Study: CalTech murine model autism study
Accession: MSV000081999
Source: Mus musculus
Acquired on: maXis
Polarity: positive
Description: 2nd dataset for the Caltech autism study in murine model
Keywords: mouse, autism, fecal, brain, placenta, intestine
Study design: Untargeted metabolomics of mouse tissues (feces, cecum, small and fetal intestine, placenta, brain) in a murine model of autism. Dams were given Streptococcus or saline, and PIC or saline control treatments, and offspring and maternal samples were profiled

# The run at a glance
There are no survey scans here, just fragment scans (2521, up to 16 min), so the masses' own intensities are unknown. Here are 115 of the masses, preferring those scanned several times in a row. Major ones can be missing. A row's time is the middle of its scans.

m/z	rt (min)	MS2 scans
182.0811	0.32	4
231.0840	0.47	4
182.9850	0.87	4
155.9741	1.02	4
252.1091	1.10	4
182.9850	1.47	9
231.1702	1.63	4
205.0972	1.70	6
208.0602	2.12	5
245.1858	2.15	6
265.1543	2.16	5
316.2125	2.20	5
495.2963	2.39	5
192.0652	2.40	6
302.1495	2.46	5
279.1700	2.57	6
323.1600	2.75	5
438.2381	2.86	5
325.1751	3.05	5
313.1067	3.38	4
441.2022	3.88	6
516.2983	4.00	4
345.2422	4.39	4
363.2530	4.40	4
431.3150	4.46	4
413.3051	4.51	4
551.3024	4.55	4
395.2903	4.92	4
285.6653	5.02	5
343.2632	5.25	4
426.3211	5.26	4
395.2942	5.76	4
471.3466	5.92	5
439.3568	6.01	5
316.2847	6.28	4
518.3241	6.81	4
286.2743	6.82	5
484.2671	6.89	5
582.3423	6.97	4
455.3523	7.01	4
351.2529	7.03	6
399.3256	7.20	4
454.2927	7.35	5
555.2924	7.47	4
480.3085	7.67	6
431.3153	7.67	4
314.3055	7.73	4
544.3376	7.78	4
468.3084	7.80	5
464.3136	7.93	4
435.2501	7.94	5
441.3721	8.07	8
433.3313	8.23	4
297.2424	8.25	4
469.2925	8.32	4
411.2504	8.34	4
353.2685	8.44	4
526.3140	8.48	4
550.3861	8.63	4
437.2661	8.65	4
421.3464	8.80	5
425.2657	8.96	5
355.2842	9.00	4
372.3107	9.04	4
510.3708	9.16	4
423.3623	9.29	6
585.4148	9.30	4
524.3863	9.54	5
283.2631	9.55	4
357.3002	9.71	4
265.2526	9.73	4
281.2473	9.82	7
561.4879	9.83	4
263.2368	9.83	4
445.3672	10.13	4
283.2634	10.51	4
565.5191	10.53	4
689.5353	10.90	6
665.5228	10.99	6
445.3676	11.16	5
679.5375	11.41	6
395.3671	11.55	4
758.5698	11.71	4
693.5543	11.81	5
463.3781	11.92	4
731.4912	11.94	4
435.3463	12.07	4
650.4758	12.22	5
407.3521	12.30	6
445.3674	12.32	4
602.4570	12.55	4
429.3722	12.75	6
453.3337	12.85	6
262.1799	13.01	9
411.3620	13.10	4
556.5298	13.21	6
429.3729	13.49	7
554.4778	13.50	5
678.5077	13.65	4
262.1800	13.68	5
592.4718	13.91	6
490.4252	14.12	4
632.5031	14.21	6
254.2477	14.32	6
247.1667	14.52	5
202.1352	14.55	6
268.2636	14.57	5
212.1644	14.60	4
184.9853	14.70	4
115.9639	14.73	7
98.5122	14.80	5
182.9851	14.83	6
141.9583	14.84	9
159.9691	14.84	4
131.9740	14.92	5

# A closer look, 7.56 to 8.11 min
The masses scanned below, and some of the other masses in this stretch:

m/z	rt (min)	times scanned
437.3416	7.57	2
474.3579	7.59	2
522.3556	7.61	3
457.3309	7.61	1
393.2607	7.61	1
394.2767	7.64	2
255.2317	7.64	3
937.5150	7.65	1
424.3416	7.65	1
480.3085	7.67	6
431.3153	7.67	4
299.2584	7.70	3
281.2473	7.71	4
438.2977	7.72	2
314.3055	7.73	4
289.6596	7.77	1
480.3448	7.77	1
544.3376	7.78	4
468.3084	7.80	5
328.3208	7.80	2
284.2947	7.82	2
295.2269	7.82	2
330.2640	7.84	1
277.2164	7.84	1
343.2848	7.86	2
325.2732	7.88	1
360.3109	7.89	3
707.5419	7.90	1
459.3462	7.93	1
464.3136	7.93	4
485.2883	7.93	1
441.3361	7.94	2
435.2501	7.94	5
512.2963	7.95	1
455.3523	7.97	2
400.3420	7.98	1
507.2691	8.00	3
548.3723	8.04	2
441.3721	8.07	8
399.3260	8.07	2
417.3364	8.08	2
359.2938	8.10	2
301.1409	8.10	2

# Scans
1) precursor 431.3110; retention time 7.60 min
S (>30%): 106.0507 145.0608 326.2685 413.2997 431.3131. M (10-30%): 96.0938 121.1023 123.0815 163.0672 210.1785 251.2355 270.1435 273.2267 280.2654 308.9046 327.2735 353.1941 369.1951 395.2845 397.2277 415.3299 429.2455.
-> Ion formula probably C22H43N2O6+.

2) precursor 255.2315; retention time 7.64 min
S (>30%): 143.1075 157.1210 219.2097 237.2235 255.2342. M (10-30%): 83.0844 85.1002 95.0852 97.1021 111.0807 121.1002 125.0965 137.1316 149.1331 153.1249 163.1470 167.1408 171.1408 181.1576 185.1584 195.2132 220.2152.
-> Ion formula C16H31O2+; adduct and structure open.

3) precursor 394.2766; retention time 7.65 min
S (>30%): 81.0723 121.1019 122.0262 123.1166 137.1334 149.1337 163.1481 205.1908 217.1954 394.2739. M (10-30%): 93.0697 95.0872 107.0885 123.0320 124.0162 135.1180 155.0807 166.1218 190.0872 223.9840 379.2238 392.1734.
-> C23H40NO2S+; most likely C23H39NO2S as [M+H]+. No structure assigned.

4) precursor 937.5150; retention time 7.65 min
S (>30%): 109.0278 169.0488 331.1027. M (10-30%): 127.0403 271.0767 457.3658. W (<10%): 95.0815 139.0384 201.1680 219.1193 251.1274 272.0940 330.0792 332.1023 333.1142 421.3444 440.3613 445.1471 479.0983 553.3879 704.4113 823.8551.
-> C49H77O17+; most likely C49H76O17 as [M+H]+. No structure assigned. Class: Prenol lipids.
Fragment ions: 457.3658 = C30H49O3+ | 421.3444 = C30H45O+ | 331.1027 = C14H19O9+ | 169.0488 = C8H9O4+ | 139.0384 = C7H7O3+ | 109.0278 = C6H5O2+

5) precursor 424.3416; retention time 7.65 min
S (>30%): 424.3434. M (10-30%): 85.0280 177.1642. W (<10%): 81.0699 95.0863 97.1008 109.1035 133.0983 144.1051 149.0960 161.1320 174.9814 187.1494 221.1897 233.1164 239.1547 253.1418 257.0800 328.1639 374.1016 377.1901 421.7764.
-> Ion formula probably C25H46NO4+.

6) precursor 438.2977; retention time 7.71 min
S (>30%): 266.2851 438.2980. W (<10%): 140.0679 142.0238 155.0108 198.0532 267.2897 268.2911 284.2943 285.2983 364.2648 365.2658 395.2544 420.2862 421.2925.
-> Ion formula C21H45NO6P+; adduct and structure open.

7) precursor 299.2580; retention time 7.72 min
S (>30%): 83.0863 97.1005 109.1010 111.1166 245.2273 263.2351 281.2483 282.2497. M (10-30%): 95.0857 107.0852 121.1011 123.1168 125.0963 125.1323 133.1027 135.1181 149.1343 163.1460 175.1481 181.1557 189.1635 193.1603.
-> Ion formula C18H35O3+; adduct and structure open. A better scan would help confirm this.

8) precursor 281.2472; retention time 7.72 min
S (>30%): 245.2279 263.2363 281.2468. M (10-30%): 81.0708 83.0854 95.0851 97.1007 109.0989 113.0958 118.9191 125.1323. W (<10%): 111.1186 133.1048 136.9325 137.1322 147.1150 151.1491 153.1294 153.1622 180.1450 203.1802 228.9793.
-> Ion formula C18H33O2+; adduct and structure open.

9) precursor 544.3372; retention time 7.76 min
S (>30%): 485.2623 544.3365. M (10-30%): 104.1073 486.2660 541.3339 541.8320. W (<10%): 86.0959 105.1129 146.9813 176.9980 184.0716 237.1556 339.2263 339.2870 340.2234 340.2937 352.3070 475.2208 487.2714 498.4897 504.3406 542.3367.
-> C26H52NNaO7P+; most likely C26H52NO7P as [M+Na]+. No structure assigned. Class: Glycerophospholipids.
Fragment ions: 544.3365 = C26H52NNaO7P+ (precursor) | 485.2623 = C23H43NaO7P+ (C3H9N lost) | 339.2870 = C19H40NaO3+ | 146.9813 = C2H5NaO4P+ | 104.1073 = C5H14NO+ | 86.0959 = C5H12N+

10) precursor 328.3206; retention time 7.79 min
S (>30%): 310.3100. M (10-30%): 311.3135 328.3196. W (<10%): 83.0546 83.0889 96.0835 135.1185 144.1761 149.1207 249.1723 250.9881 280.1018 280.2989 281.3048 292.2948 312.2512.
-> C20H42NO2+; most likely C20H41NO2 as [M+H]+. No structure assigned.
Ranked candidates for C20H41NO2 [M+H]+: N,N-Dimethylsphingosine, CCCCCCCCCCCCCC=CC(O)C(CO)N(C)C (14%) | other (86%)
Fragment ions: 328.3196 = C20H42NO2+ (precursor) | 310.3100 = C20H40NO+ (H2O lost) | 280.2989 = C19H38N+ (CH4O2 lost)

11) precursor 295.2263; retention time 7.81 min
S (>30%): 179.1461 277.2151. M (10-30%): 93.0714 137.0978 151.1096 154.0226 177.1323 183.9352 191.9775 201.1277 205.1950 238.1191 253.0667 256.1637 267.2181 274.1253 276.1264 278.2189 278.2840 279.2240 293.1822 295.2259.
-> Ion formula C18H31O3+; adduct and structure open. Much of the strong signal is not assigned to this ion.

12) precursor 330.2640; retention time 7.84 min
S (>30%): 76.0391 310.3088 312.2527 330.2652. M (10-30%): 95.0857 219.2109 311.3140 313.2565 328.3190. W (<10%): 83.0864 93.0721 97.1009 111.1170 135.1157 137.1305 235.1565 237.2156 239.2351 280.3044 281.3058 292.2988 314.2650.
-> C18H36NO4+; most likely C18H35NO4 as [M+H]+. No structure assigned.
Fragment ions: 330.2652 = C18H36NO4+ (precursor) | 312.2527 = C18H34NO3+ (H2O lost) | 219.2109 = C16H27+ | 135.1157 = C10H15+ | 111.1170 = C8H15+ | 97.1009 = C7H13+ | 95.0857 = C7H11+ | 76.0391 = C2H6NO2+

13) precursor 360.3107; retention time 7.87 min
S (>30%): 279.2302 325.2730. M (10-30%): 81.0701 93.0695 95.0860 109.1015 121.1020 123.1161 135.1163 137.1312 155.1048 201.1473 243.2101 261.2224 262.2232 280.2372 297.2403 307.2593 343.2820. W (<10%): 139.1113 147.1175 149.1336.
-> C20H42NO4+; most likely C20H38O4 as [M+NH4]+. No structure assigned.

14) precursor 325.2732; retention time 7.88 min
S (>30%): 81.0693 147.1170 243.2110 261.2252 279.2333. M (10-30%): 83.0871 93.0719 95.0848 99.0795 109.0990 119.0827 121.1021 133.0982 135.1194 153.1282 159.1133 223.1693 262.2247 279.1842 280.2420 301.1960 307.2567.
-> Appears at about the same time as scan 13, and together they fit one molecule, C20H38O4, as [M+NH4]+ there and [M+H-H2O]+ here. The ion is then C20H37O3+.

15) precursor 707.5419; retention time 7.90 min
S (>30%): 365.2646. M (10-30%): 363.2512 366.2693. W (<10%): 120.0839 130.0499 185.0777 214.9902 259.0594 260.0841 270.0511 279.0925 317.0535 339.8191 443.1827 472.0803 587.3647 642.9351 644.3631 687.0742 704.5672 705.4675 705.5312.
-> Appears at about the same time as scan 13, and together they fit one molecule, C20H38O4, as [M+NH4]+ there and [2M+Na]+ here. From this scan alone: Ion formula C38H77NO8P+; adduct and structure open. What was isolated is the M+1 isotope of that ion.

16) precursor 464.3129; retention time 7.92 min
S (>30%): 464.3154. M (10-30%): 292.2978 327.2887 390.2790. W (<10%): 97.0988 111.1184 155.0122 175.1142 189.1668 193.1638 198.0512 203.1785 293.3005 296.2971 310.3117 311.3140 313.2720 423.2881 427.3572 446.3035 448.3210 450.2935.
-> Ion formula C23H47NO6P+; adduct and structure open.

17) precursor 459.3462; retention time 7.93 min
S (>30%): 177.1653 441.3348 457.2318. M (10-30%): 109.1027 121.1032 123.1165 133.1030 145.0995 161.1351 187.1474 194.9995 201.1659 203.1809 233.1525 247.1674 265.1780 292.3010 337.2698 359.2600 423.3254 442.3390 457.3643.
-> Ion formula probably C29H47O4+. A better scan would help confirm this.

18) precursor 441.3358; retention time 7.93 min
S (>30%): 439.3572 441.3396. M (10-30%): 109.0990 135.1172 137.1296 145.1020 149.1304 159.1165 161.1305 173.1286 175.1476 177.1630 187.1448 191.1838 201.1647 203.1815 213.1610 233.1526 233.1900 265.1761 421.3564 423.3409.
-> Ion formula C29H45O3+; adduct and structure open. Much of the strong signal is not assigned to this ion.

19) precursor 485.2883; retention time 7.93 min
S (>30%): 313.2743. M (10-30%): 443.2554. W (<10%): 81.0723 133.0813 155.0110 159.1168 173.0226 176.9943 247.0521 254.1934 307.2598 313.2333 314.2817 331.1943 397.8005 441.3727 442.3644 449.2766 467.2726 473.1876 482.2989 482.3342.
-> Probably LPG 16:0, C22H45O9P, as [M+H]+.
Fragment ions: 313.2743 = C19H37O3+ | 159.1168 = C12H15+ | 155.0110 = C3H8O5P+

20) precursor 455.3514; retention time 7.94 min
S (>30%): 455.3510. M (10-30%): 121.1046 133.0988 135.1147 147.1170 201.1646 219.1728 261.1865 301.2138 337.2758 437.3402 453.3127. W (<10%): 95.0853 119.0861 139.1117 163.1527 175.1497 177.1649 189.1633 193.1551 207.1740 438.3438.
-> Ion formula C30H47O3+; adduct and structure open.

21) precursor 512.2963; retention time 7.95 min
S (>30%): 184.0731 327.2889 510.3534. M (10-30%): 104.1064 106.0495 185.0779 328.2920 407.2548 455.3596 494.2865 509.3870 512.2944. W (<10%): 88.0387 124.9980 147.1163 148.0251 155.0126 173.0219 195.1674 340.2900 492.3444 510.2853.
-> Ion formula C23H47NO9P+; adduct and structure open.
Fragment ions: 512.2944 = C23H47NO9P+ (precursor) | 494.2865 = C23H45NO8P+ (H2O lost) | 407.2548 = C20H40O6P+ | 327.2889 = C20H39O3+ | 184.0731 = C5H15NO4P+ | 147.1163 = C11H15+ | 106.0495 = C3H8NO3+ | 104.1064 = C5H14NO+ | 88.0387 = C3H6NO2+

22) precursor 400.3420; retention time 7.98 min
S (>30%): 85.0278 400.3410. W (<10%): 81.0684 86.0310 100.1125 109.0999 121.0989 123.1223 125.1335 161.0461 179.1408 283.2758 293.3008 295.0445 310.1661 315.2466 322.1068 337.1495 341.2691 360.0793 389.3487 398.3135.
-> Ion formula C23H46NO4+; adduct and structure open.

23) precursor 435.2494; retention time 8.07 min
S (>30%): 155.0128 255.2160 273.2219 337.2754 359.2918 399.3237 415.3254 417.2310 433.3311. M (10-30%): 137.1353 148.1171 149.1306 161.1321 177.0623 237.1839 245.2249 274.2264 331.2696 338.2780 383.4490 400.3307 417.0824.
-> Ion formula probably C21H40O7P+. A better scan would help confirm this. Much of the strong signal is not assigned to this ion.

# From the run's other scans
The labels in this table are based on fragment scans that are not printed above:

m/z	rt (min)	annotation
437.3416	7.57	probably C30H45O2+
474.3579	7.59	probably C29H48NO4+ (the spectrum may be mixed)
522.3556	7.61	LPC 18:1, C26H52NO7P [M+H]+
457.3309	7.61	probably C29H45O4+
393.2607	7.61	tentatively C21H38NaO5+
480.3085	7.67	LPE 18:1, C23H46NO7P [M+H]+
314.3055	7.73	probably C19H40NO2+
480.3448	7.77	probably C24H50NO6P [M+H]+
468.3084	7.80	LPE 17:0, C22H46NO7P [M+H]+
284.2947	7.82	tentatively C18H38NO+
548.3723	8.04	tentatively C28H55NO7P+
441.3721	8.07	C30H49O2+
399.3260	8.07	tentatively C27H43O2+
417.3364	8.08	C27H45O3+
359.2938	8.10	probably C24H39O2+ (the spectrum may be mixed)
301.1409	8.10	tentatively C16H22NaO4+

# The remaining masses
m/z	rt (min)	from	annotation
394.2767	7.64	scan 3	probably C23H39NO2S [M+H]+
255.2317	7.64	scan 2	probably C16H31O2+
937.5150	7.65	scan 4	probably C49H76O17 [M+H]+
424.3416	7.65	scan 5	tentatively C25H46NO4+
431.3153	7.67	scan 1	tentatively C22H43N2O6+
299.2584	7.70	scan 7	probably C18H35O3+
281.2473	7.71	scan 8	probably C18H33O2+
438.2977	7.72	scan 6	probably C21H45NO6P+
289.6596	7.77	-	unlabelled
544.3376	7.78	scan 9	probably C26H52NO7P [M+Na]+
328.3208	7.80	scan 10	probably C20H41NO2 [M+H]+
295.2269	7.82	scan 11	probably C18H31O3+ (the spectrum may be mixed)
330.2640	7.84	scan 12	probably C18H35NO4 [M+H]+
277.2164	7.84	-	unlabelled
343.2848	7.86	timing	probably [M+H]+ of the molecule that gives 360.3109 (C20H38O4)
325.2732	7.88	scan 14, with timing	probably [M+H-H2O]+ of the molecule that gives 360.3109 (C20H38O4)
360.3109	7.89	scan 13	probably C20H38O4 [M+NH4]+
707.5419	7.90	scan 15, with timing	probably [2M+Na]+ of the molecule that gives 360.3109 (C20H38O4)
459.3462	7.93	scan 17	tentatively C29H47O4+
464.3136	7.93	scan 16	probably C23H47NO6P+
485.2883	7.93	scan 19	likely LPG 16:0, C22H45O9P [M+H]+
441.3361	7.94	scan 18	probably C29H45O3+ (the spectrum may be mixed)
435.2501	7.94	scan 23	tentatively C21H40O7P+ (the spectrum may be mixed)
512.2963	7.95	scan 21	C23H47NO9P+
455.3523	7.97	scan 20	probably C30H47O3+
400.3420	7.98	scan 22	probably C23H46NO4+
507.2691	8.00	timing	probably [M+Na]+ of the molecule that gives 485.2883 (likely LPG 16:0)

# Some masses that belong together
- At 7.89 min, 4 masses probably come from one molecule, C20H38O4: 360.3109 [M+NH4]+, 343.2848 [M+H]+, 325.2732 [M+H-H2O]+ and 707.5419 [2M+Na]+.
- At 7.93 min, 2 masses probably come from one molecule, likely LPG 16:0 (C22H45O9P): 485.2883 [M+H]+ and 507.2691 [M+Na]+.